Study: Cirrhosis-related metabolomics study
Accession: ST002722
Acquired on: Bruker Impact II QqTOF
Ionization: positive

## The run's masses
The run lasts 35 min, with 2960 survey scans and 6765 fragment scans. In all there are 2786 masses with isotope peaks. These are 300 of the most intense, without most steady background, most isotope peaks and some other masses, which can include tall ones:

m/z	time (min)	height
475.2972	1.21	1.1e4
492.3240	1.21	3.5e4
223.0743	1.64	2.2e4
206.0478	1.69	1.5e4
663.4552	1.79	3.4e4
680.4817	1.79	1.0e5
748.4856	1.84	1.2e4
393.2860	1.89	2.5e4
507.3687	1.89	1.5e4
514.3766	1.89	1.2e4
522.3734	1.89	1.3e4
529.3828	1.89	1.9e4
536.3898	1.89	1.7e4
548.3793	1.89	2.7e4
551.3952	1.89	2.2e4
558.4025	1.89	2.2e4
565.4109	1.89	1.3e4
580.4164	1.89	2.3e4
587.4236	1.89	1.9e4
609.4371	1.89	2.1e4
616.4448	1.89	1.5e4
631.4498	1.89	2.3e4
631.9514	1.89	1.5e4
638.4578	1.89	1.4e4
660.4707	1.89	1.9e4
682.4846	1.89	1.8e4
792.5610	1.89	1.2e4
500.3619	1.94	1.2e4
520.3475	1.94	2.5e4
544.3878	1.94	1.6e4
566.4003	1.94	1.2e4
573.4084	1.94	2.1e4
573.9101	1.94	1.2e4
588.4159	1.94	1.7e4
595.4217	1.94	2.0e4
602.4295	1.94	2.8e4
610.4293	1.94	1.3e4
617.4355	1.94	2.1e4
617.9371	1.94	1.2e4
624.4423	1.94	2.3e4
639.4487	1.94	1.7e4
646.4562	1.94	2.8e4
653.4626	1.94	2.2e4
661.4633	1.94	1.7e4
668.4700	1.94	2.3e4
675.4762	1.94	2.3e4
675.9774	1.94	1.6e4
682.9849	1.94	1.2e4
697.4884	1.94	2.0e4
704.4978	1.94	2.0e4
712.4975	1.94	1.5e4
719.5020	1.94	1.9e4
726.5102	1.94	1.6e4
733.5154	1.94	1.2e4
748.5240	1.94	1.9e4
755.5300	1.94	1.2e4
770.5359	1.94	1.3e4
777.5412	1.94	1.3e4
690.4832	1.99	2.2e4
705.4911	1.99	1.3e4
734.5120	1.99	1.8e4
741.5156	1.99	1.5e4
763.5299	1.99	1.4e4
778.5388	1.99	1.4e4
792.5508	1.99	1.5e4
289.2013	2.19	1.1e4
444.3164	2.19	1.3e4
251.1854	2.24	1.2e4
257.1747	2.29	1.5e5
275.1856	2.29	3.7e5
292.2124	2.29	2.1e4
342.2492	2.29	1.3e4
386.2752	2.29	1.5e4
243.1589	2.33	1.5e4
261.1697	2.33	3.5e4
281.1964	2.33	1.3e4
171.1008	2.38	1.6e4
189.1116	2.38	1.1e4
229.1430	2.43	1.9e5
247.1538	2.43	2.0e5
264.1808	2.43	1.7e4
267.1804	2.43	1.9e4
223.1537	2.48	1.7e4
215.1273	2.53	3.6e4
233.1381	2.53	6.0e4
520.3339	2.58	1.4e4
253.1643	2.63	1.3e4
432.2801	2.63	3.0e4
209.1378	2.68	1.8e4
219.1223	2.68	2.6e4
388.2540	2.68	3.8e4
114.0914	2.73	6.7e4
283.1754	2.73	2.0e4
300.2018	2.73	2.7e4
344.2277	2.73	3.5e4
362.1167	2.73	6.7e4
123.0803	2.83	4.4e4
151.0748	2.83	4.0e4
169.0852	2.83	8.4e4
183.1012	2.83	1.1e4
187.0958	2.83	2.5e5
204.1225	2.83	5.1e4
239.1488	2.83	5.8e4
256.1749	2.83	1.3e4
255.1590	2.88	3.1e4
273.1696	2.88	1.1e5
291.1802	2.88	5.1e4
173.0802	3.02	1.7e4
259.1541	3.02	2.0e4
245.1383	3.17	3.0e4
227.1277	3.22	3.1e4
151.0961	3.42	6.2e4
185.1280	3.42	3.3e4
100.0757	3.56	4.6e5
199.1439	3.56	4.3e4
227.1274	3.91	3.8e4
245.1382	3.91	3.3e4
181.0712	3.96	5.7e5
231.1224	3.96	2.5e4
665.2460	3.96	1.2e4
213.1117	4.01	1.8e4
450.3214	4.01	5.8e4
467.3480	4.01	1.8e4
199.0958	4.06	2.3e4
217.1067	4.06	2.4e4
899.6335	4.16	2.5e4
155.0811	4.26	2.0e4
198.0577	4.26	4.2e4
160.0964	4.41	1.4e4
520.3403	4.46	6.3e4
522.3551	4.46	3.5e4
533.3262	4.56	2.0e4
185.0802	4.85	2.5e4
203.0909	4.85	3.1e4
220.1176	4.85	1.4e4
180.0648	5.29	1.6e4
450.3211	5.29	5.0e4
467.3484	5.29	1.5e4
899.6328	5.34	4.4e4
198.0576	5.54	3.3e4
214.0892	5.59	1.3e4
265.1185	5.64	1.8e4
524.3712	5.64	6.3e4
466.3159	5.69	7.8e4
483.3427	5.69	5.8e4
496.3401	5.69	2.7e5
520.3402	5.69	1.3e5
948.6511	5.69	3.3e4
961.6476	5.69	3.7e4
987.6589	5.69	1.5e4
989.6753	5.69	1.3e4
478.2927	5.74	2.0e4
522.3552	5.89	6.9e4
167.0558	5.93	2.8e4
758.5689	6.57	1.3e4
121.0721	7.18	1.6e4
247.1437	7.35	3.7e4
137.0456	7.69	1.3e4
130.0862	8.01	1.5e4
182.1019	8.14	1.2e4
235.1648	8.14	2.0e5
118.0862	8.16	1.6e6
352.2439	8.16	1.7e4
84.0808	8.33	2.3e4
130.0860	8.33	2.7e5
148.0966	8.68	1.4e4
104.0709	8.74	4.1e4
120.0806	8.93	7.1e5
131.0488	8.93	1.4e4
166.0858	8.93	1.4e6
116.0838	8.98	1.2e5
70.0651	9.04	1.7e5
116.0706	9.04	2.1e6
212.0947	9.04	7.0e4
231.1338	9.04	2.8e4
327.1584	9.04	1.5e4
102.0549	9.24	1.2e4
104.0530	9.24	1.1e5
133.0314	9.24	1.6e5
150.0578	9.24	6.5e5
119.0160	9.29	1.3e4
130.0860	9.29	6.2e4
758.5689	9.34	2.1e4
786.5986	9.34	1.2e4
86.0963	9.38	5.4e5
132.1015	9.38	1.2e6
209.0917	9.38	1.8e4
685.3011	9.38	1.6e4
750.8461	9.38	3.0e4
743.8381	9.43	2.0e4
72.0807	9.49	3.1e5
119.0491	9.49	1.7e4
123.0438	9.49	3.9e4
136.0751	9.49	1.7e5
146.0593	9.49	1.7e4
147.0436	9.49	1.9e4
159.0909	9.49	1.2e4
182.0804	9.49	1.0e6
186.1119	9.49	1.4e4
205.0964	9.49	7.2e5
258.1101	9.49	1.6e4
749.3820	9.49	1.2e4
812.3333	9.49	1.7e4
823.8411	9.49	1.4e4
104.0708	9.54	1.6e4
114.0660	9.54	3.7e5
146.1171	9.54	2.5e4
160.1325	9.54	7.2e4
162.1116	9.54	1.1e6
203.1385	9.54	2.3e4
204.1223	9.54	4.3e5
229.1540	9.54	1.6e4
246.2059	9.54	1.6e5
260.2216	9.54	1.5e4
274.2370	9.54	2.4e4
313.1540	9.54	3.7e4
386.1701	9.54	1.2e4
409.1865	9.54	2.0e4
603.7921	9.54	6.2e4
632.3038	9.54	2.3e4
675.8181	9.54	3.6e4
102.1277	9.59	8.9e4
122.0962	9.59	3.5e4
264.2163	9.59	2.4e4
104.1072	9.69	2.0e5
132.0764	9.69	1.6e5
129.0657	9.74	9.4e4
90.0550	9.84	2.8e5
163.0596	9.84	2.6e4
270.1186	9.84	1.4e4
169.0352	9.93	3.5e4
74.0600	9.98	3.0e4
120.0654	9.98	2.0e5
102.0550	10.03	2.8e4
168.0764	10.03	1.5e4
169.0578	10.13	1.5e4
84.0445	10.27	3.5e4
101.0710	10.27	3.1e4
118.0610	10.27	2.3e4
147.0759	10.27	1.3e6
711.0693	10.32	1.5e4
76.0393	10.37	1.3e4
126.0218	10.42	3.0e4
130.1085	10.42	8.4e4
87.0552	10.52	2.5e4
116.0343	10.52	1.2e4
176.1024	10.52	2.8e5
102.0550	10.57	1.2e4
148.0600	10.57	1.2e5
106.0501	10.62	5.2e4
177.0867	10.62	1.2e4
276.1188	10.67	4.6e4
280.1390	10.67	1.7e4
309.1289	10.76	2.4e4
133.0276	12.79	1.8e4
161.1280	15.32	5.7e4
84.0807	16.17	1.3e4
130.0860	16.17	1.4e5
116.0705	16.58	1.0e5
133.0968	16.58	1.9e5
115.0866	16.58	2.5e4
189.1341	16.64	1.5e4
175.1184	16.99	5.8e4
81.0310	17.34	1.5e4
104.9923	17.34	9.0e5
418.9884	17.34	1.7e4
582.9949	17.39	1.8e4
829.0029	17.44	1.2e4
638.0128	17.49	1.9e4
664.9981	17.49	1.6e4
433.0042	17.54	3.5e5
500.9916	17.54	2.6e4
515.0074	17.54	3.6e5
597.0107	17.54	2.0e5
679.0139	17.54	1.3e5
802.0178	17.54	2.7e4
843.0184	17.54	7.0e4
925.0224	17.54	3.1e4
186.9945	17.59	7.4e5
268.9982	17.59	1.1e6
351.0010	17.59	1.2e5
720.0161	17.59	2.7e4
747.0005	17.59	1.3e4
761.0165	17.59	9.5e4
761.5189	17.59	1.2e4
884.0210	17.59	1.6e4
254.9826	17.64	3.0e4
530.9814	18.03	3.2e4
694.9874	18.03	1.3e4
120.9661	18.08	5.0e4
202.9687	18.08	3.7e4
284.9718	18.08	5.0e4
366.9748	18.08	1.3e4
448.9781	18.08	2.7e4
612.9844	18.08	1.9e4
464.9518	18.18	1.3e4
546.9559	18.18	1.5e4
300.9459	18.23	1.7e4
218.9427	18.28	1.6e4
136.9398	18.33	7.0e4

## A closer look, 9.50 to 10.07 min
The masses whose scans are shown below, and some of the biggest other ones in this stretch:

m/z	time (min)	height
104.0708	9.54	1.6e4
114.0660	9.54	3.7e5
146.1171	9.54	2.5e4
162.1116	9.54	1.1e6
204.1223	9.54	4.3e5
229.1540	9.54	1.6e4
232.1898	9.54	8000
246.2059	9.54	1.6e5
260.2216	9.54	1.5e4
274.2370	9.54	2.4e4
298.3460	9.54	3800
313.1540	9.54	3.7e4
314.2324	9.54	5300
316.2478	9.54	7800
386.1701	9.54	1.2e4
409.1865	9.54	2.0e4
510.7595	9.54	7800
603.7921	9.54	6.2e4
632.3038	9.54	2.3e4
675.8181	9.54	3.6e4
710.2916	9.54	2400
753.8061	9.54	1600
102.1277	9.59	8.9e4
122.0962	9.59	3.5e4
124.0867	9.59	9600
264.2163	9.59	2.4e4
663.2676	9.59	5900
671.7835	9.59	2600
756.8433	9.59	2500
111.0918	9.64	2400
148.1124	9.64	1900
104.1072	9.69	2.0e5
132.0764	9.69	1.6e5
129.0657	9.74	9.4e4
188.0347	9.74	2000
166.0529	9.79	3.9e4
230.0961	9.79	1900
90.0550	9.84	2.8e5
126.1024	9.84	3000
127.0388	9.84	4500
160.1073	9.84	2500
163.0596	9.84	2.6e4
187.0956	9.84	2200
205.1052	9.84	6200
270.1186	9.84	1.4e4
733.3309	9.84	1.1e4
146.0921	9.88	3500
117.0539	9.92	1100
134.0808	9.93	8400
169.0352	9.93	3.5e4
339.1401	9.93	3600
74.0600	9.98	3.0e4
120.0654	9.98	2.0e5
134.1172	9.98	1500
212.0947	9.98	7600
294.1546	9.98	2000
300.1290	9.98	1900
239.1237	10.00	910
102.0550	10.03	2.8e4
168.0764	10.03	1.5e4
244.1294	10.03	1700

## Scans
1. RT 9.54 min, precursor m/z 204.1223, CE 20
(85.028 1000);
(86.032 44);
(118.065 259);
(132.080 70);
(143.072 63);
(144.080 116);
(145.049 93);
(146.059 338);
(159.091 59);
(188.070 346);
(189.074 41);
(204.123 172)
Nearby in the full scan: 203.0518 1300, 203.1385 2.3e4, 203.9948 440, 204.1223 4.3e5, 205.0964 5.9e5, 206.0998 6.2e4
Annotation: Ion formula C9H18NO4+; adduct and structure open.
Annotated peaks: m/z 85.028 C4H5O2+; m/z 118.065 C8H8N+; m/z 132.080 C9H10N+; m/z 145.049 C6H9O4+ loss of C3H9N; m/z 204.123 C9H18NO4+ (precursor)

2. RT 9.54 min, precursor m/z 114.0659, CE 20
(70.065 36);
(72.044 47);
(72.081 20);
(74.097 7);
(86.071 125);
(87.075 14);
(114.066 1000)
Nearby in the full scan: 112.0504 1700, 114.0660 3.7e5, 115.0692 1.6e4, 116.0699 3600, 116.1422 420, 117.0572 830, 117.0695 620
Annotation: Tentatively Creatinine, CN1CC(=O)NC1=N (C4H7N3O, [M+H]+).
Annotated peaks: m/z 72.044 C3H6NO+ loss of CH2N2; m/z 86.071 C3H8N3+ loss of CO; m/z 114.066 C4H8N3O+ (precursor)
Structure candidates for C4H7N3O [M+H]+, most likely first: Creatinine, CN1CC(=O)NC1=N, p=57%; not listed, p=43%

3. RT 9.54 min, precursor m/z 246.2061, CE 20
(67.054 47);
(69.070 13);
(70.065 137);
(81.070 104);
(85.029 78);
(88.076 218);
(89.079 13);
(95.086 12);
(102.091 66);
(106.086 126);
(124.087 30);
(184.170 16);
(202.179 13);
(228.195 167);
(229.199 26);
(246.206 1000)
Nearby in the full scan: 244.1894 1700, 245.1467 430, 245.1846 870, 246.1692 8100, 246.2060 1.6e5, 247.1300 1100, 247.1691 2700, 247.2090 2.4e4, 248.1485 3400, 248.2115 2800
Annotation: Ion formula C13H28NO3+; adduct and structure open.
Annotated peaks: m/z 67.054 C5H7+; m/z 69.070 C5H9+; m/z 70.065 C4H8N+; m/z 81.070 C6H9+; m/z 85.029 C4H5O2+; m/z 88.076 C4H10NO+; m/z 95.086 C7H11+; m/z 102.091 C5H12NO+; m/z 106.086 C4H12NO2+; m/z 184.170 C11H22NO+ loss of C2H6O2; m/z 202.179 C11H24NO2+ loss of C2H4O; m/z 228.195 C13H26NO2+ loss of H2O; m/z 246.206 C13H28NO3+ (precursor)

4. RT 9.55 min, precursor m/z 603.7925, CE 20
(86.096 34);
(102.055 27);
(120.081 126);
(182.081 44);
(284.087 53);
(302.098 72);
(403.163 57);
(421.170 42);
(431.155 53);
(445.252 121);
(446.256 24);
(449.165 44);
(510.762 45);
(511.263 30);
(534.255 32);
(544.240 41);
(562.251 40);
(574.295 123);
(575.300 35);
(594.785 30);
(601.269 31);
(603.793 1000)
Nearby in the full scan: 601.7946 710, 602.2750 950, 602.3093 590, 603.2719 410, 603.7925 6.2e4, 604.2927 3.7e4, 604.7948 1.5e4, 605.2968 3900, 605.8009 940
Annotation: Small ions: 102.055 C4H8NO2+, 86.096 C5H12N+. Possible markers: 86.096 (leucine or isoleucine immonium).

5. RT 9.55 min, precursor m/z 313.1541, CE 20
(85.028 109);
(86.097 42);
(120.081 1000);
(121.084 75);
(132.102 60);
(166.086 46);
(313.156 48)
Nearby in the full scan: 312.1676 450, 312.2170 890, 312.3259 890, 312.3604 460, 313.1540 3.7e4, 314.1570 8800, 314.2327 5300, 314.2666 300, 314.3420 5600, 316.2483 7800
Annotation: Likely Phe-Phe, NC(Cc1ccccc1)C(=O)NC(Cc1ccccc1)C(=O)O or a close isomer (C18H20N2O3, [M+H]+). Likely class: Carboxylic acids and derivatives.
Annotated peaks: m/z 85.028 C4H5O2+; m/z 86.097 C5H12N+; m/z 120.081 C8H10N+; m/z 132.102 C6H14NO2+; m/z 166.086 C9H12NO2+; m/z 313.156 C18H21N2O3+ (precursor)

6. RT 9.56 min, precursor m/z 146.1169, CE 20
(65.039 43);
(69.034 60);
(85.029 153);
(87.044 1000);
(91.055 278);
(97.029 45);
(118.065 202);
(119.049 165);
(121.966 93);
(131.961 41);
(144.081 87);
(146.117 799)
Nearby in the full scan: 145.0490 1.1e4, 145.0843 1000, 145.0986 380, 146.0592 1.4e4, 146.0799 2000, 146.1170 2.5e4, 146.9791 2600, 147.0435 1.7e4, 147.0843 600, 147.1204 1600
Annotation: Tentatively Acetylcholine, CC(=O)OCC[N+](C)(C)C (C7H16NO2, [M]+).
Annotated peaks: m/z 65.039 C5H5+; m/z 69.034 C4H5O+; m/z 87.044 C4H7O2+ loss of C3H9N; m/z 146.117 C7H16NO2+ (precursor)
Structure candidates for C7H16NO2 [M]+, most likely first: Acetylcholine, CC(=O)OCC[N+](C)(C)C, p=67%; Deoxycarnitine, C[N+](C)(C)CCCC(=O)O, p=8%; 2-formyloxypropyl(trimethyl)azanium, CC(C[N+](C)(C)C)OC=O, p=5%; 3-formyloxypropyl(trimethyl)azanium, C[N+](C)(C)CCCOC=O, p=3%; not listed, p=17%

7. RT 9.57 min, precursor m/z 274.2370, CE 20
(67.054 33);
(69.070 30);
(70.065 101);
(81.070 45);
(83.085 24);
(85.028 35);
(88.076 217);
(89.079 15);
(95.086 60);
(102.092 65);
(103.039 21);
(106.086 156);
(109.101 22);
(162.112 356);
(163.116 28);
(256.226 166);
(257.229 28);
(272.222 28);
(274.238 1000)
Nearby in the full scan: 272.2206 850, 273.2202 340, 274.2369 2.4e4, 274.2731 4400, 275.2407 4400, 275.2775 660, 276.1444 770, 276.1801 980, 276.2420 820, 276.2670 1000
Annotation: Ion formula C15H32NO3+; adduct and structure open.
Annotated peaks: m/z 67.054 C5H7+; m/z 69.070 C5H9+; m/z 70.065 C4H8N+; m/z 81.070 C6H9+; m/z 83.085 C6H11+; m/z 85.028 C4H5O2+; m/z 88.076 C4H10NO+; m/z 95.086 C7H11+; m/z 102.092 C5H12NO+; m/z 103.039 C4H7O3+; m/z 106.086 C4H12NO2+; m/z 109.101 C8H13+; m/z 162.112 C7H16NO3+; m/z 256.226 C15H30NO2+ loss of H2O; m/z 274.238 C15H32NO3+ (precursor)

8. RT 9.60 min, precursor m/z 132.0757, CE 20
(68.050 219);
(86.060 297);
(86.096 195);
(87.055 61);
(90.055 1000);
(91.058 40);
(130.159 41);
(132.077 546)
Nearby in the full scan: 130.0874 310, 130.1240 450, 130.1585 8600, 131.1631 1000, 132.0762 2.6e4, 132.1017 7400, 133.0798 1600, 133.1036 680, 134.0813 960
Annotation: Putatively Creatine (C4H9N3O2, [M+H]+): CN(CC(=O)O)C(=N)N Regioisomers cannot be ruled out by MS2. Belongs to Carboxylic acids and derivatives.
Annotated peaks: m/z 87.055 C3H7N2O+ loss of CH3NO; m/z 90.055 C3H8NO2+ loss of CH2N2; m/z 132.077 C4H10N3O2+ (precursor)

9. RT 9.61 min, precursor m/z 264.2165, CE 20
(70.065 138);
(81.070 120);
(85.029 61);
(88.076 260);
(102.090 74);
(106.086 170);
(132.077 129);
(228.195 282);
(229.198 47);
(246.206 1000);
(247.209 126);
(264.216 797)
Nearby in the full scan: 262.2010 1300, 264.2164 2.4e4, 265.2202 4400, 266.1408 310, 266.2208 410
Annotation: Ion formula probably C13H30NO4+.
Annotated peaks: m/z 70.065 C4H8N+; m/z 81.070 C6H9+; m/z 85.029 C4H5O2+; m/z 88.076 C4H10NO+; m/z 102.090 C5H12NO+; m/z 106.086 C4H12NO2+; m/z 228.195 C13H26NO2+ loss of 2 H2O; m/z 246.206 C13H28NO3+ loss of H2O; m/z 264.216 C13H30NO4+ (precursor)

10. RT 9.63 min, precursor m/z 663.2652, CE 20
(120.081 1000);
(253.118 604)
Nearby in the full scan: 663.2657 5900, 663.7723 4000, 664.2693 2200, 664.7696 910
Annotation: Reads as multiply charged ion. This ion alone may not settle the call.

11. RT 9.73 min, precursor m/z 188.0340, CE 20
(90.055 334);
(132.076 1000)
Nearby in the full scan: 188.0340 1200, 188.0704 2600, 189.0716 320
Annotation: Ion formula C5H11NNaO3S+; adduct and structure open. This ion alone may not settle the call. Some main peaks are unassigned, so the spectrum may be mixed. The spectrum may be mixed.

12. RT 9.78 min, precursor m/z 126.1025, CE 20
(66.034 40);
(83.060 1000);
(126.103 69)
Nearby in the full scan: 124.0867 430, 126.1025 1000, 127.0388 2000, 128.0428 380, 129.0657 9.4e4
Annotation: Ion C6H12N3+, likely [M+H]+ of C6H11N3; structure open.
Annotated peaks: m/z 66.034 C4H4N+ loss of C2H8N2; m/z 83.060 C4H7N2+ loss of C2H5N; m/z 126.103 C6H12N3+ (precursor)

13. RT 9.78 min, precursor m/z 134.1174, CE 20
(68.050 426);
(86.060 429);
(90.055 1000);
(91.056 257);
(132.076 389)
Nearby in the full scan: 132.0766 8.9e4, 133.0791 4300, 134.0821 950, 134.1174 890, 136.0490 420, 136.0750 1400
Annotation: Ion formula C6H16NO2+; adduct and structure open.
Annotated peaks: m/z 68.050 C4H6N+; m/z 86.060 C4H8NO+; m/z 90.055 C3H8NO2+ loss of C3H8
Structure candidates for C6H12O2 [M+NH4]+, most likely first: 2,2-dimethylbutyric acid, CCC(C)(C)C(=O)O, p=21%; not listed, p=79%

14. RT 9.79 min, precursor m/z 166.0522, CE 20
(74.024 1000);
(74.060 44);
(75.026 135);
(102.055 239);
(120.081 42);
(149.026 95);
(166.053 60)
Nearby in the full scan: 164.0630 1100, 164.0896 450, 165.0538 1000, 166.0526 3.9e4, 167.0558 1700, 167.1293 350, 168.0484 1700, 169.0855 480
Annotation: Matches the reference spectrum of Methionine sulfoxide. Formula C5H11NO3S, ion [M+H]+, structure CS(=O)CCC(N)C(=O)O. Stereochemistry is not determined. (Carboxylic acids and derivatives).
Annotated peaks: m/z 74.024 C2H4NO2+ loss of C3H8OS; m/z 74.060 C3H8NO+ loss of C2H4O2S; m/z 102.055 C4H8NO2+ from *CCC(N)C(=O)O; m/z 149.026 C5H9O3S+ loss of NH3; m/z 166.053 C5H12NO3S+ (precursor)

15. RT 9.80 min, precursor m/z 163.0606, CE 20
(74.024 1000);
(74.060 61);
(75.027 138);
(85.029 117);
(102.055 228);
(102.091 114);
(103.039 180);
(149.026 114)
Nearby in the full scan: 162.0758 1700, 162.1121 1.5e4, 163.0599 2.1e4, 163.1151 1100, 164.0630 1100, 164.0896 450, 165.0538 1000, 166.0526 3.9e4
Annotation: Ion formula C6H11O5+; adduct and structure open. This ion alone may not settle the call. Some main peaks are unassigned, so the spectrum may be mixed.

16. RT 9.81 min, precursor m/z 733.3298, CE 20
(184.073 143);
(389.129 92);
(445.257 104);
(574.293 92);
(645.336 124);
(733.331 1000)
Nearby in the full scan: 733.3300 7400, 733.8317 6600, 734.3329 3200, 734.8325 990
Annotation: Reads as multiply charged ion. This ion alone may not settle the call.

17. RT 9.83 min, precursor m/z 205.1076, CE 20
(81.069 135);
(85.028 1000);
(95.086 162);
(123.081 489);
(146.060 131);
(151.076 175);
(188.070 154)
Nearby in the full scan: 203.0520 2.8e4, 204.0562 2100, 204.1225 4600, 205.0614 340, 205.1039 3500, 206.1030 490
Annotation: Ion formula probably C9H17O5+. A better scan would help confirm this.
Annotated peaks: m/z 81.069 C6H9+; m/z 85.028 C4H5O2+; m/z 95.086 C7H11+; m/z 123.081 C8H11O+; m/z 151.076 C9H11O2+ loss of 3 H2O

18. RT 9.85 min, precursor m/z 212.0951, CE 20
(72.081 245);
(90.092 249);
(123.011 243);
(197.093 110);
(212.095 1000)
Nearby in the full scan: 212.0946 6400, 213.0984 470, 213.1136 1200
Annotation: Ion formula probably C7H18NO4S+. Likely class: Organic sulfonic acids and derivatives.
Annotated peaks: m/z 72.081 C4H10N+; m/z 90.092 C4H12NO+; m/z 123.011 C3H7O3S+ loss of C4H11NO; m/z 212.095 C7H18NO4S+ (precursor)
Structure candidates for C7H17NO4S [M+H]+, most likely first: C[N+](C)(CCO)CCCS(=O)(=O)[O-], p=45%; not listed, p=55%

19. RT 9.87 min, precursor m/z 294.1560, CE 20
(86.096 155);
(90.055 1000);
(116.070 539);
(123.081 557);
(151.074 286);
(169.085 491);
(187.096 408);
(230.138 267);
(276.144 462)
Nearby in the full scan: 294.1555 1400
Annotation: Ion formula probably C12H24NO7+.
Annotated peaks: m/z 86.096 C5H12N+; m/z 90.055 C3H8NO2+; m/z 116.070 C5H10NO2+; m/z 123.081 C8H11O+; m/z 151.074 C9H11O2+; m/z 169.085 C9H13O3+; m/z 187.096 C9H15O4+; m/z 230.138 C11H20NO4+ loss of CH2O2 + H2O; m/z 276.144 C12H22NO6+ loss of H2O

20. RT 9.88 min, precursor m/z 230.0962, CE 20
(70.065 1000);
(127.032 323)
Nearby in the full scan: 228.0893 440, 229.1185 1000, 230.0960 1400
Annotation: Ion formula C9H16N3O2S+; adduct and structure open. Likely class: Carboxylic acids and derivatives. A better scan would help confirm this.
Annotated peaks: m/z 70.065 C4H8N+; m/z 127.032 C5H7N2S+

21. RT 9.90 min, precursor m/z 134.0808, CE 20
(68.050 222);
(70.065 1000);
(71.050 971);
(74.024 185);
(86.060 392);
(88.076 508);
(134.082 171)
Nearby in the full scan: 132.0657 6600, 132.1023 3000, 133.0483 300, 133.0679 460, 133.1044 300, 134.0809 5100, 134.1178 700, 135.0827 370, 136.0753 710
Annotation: [M+H]+ of C5H11NO3, probably NC(CCCO)C(=O)O. Likely class: Carboxylic acids and derivatives.
Annotated peaks: m/z 68.050 C4H6N+; m/z 70.065 C4H8N+ loss of CH2O2 + H2O; m/z 71.050 C4H7O+ loss of CH5NO2; m/z 74.024 C2H4NO2+ loss of C3H8O; m/z 86.060 C4H8NO+ loss of CH4O2; m/z 88.076 C4H10NO+ loss of CH2O2; m/z 134.082 C5H12NO3+ (precursor)
Structure candidates for C5H11NO3 [M+H]+, most likely first: NC(CCCO)C(=O)O, p=72%; not listed, p=28%

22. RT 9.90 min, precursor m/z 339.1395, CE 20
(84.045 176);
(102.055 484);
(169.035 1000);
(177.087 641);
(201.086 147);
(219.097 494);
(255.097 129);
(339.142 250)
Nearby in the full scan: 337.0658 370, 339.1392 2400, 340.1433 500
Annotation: Losses from the precursor: C6H10O5 to 177.087. Small ions: 102.055 C4H8NO2+, 84.045 C4H6NO+. Possible markers: 84.045 (glutamate or glutamine fragment).

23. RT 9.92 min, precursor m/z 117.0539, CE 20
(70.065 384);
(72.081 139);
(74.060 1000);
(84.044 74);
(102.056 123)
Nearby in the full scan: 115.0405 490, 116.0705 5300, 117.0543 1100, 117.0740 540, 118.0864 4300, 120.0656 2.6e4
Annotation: Unknown.

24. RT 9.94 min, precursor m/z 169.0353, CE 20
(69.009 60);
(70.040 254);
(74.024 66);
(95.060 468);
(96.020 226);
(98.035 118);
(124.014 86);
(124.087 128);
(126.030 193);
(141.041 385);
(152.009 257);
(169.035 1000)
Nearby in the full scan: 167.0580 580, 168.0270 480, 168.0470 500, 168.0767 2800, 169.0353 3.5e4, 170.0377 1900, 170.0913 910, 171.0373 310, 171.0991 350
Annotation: Ion formula C5H5N4O3+; adduct and structure open. Likely class: Imidazopyrimidines. A better scan would help confirm this.
Annotated peaks: m/z 69.009 C2HN2O+; m/z 74.024 C2H4NO2+ loss of C3HN3O; m/z 96.020 C3H2N3O+ loss of C2H3NO2; m/z 98.035 C3H4N3O+ loss of C2HNO2; m/z 124.014 C4H2N3O2+ loss of CH3NO; m/z 126.030 C4H4N3O2+ loss of HNCO; m/z 141.041 C4H5N4O2+ loss of CO; m/z 169.035 C5H5N4O3+ (precursor)

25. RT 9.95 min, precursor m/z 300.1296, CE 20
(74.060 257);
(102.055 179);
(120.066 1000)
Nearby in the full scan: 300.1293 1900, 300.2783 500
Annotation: Losses from the precursor: C6H12O6 to 120.066. Small ions: 102.055 C4H8NO2+, 74.060 C3H8NO+.

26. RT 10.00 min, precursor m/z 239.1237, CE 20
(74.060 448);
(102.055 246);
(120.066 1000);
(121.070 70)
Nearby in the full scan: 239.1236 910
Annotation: Ion formula C8H19N2O6+; adduct and structure open.
Annotated peaks: m/z 74.060 C3H8NO+; m/z 102.055 C4H8NO2+; m/z 120.066 C4H10NO3+

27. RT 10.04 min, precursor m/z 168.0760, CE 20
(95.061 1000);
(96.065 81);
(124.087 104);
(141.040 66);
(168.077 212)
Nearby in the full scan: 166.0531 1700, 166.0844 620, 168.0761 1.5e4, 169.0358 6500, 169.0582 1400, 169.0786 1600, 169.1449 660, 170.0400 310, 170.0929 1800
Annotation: [M+H]+ of C7H9N3O2, probably Spinacine, O=C(O)C1Cc2[nH]cnc2CN1. Likely class: Carboxylic acids and derivatives.
Annotated peaks: m/z 95.061 C5H7N2+ loss of C2H3NO2; m/z 124.087 C6H10N3+ loss of CO2; m/z 168.077 C7H10N3O2+ (precursor)
Structure candidates for C7H9N3O2 [M+H]+, most likely first: Spinacine, O=C(O)C1Cc2[nH]cnc2CN1, p=84%; not listed, p=16%

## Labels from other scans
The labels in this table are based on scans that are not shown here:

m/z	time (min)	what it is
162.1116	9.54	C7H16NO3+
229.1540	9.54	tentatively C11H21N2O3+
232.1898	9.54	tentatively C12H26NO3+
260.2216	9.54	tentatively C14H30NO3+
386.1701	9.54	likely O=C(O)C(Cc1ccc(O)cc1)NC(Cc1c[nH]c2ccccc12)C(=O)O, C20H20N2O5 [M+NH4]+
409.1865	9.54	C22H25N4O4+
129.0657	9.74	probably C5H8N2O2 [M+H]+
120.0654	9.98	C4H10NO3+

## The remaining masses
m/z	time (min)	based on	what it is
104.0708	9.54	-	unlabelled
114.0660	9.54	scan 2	tentatively Creatinine, C4H7N3O [M+H]+
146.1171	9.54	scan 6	tentatively Acetylcholine, C7H16NO2 [M]+
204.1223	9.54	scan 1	C9H18NO4+
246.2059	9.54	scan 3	C13H28NO3+
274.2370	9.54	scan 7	C15H32NO3+
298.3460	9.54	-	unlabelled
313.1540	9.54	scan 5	likely Phe-Phe or an isomer, C18H20N2O3 [M+H]+
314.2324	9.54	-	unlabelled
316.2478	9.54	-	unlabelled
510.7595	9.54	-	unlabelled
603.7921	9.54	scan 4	unlabelled
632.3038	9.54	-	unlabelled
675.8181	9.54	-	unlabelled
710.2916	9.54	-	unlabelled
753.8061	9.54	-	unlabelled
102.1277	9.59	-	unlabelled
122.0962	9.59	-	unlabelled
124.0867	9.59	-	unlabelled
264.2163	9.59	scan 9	tentatively C13H30NO4+
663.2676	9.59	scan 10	probably a multiply charged ion
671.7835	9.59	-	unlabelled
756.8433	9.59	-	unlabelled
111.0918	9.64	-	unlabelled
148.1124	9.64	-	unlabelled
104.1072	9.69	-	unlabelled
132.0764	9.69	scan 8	putatively Creatine, C4H9N3O2 [M+H]+
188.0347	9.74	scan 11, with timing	probably [M+Na]+ of the molecule that gives 166.0529 (putatively Methionine sulfoxide)
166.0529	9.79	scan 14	putatively Methionine sulfoxide, C5H11NO3S [M+H]+
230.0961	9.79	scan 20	probably C9H16N3O2S+
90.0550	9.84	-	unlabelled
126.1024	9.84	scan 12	probably C6H11N3 [M+H]+
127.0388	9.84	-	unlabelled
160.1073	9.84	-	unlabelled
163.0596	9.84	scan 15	probably C6H11O5+ (the spectrum may be mixed)
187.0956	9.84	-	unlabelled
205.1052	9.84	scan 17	tentatively C9H17O5+
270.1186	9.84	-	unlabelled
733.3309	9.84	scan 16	probably a multiply charged ion
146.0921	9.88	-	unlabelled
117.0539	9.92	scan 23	unlabelled
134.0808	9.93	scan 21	likely NC(CCCO)C(=O)O, C5H11NO3 [M+H]+
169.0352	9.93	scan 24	probably C5H5N4O3+
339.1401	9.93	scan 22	unlabelled
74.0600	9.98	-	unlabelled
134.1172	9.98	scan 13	C6H16NO2+
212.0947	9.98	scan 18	tentatively C7H18NO4S+
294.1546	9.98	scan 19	tentatively C12H24NO7+
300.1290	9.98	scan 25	unlabelled
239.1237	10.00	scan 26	C8H19N2O6+
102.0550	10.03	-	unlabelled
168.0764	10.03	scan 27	likely Spinacine, C7H9N3O2 [M+H]+
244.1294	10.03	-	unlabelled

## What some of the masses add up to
- At 9.79 min, 2 masses probably come from one molecule, putatively Methionine sulfoxide (C5H11NO3S): 166.0529 [M+H]+ and 188.0347 [M+Na]+.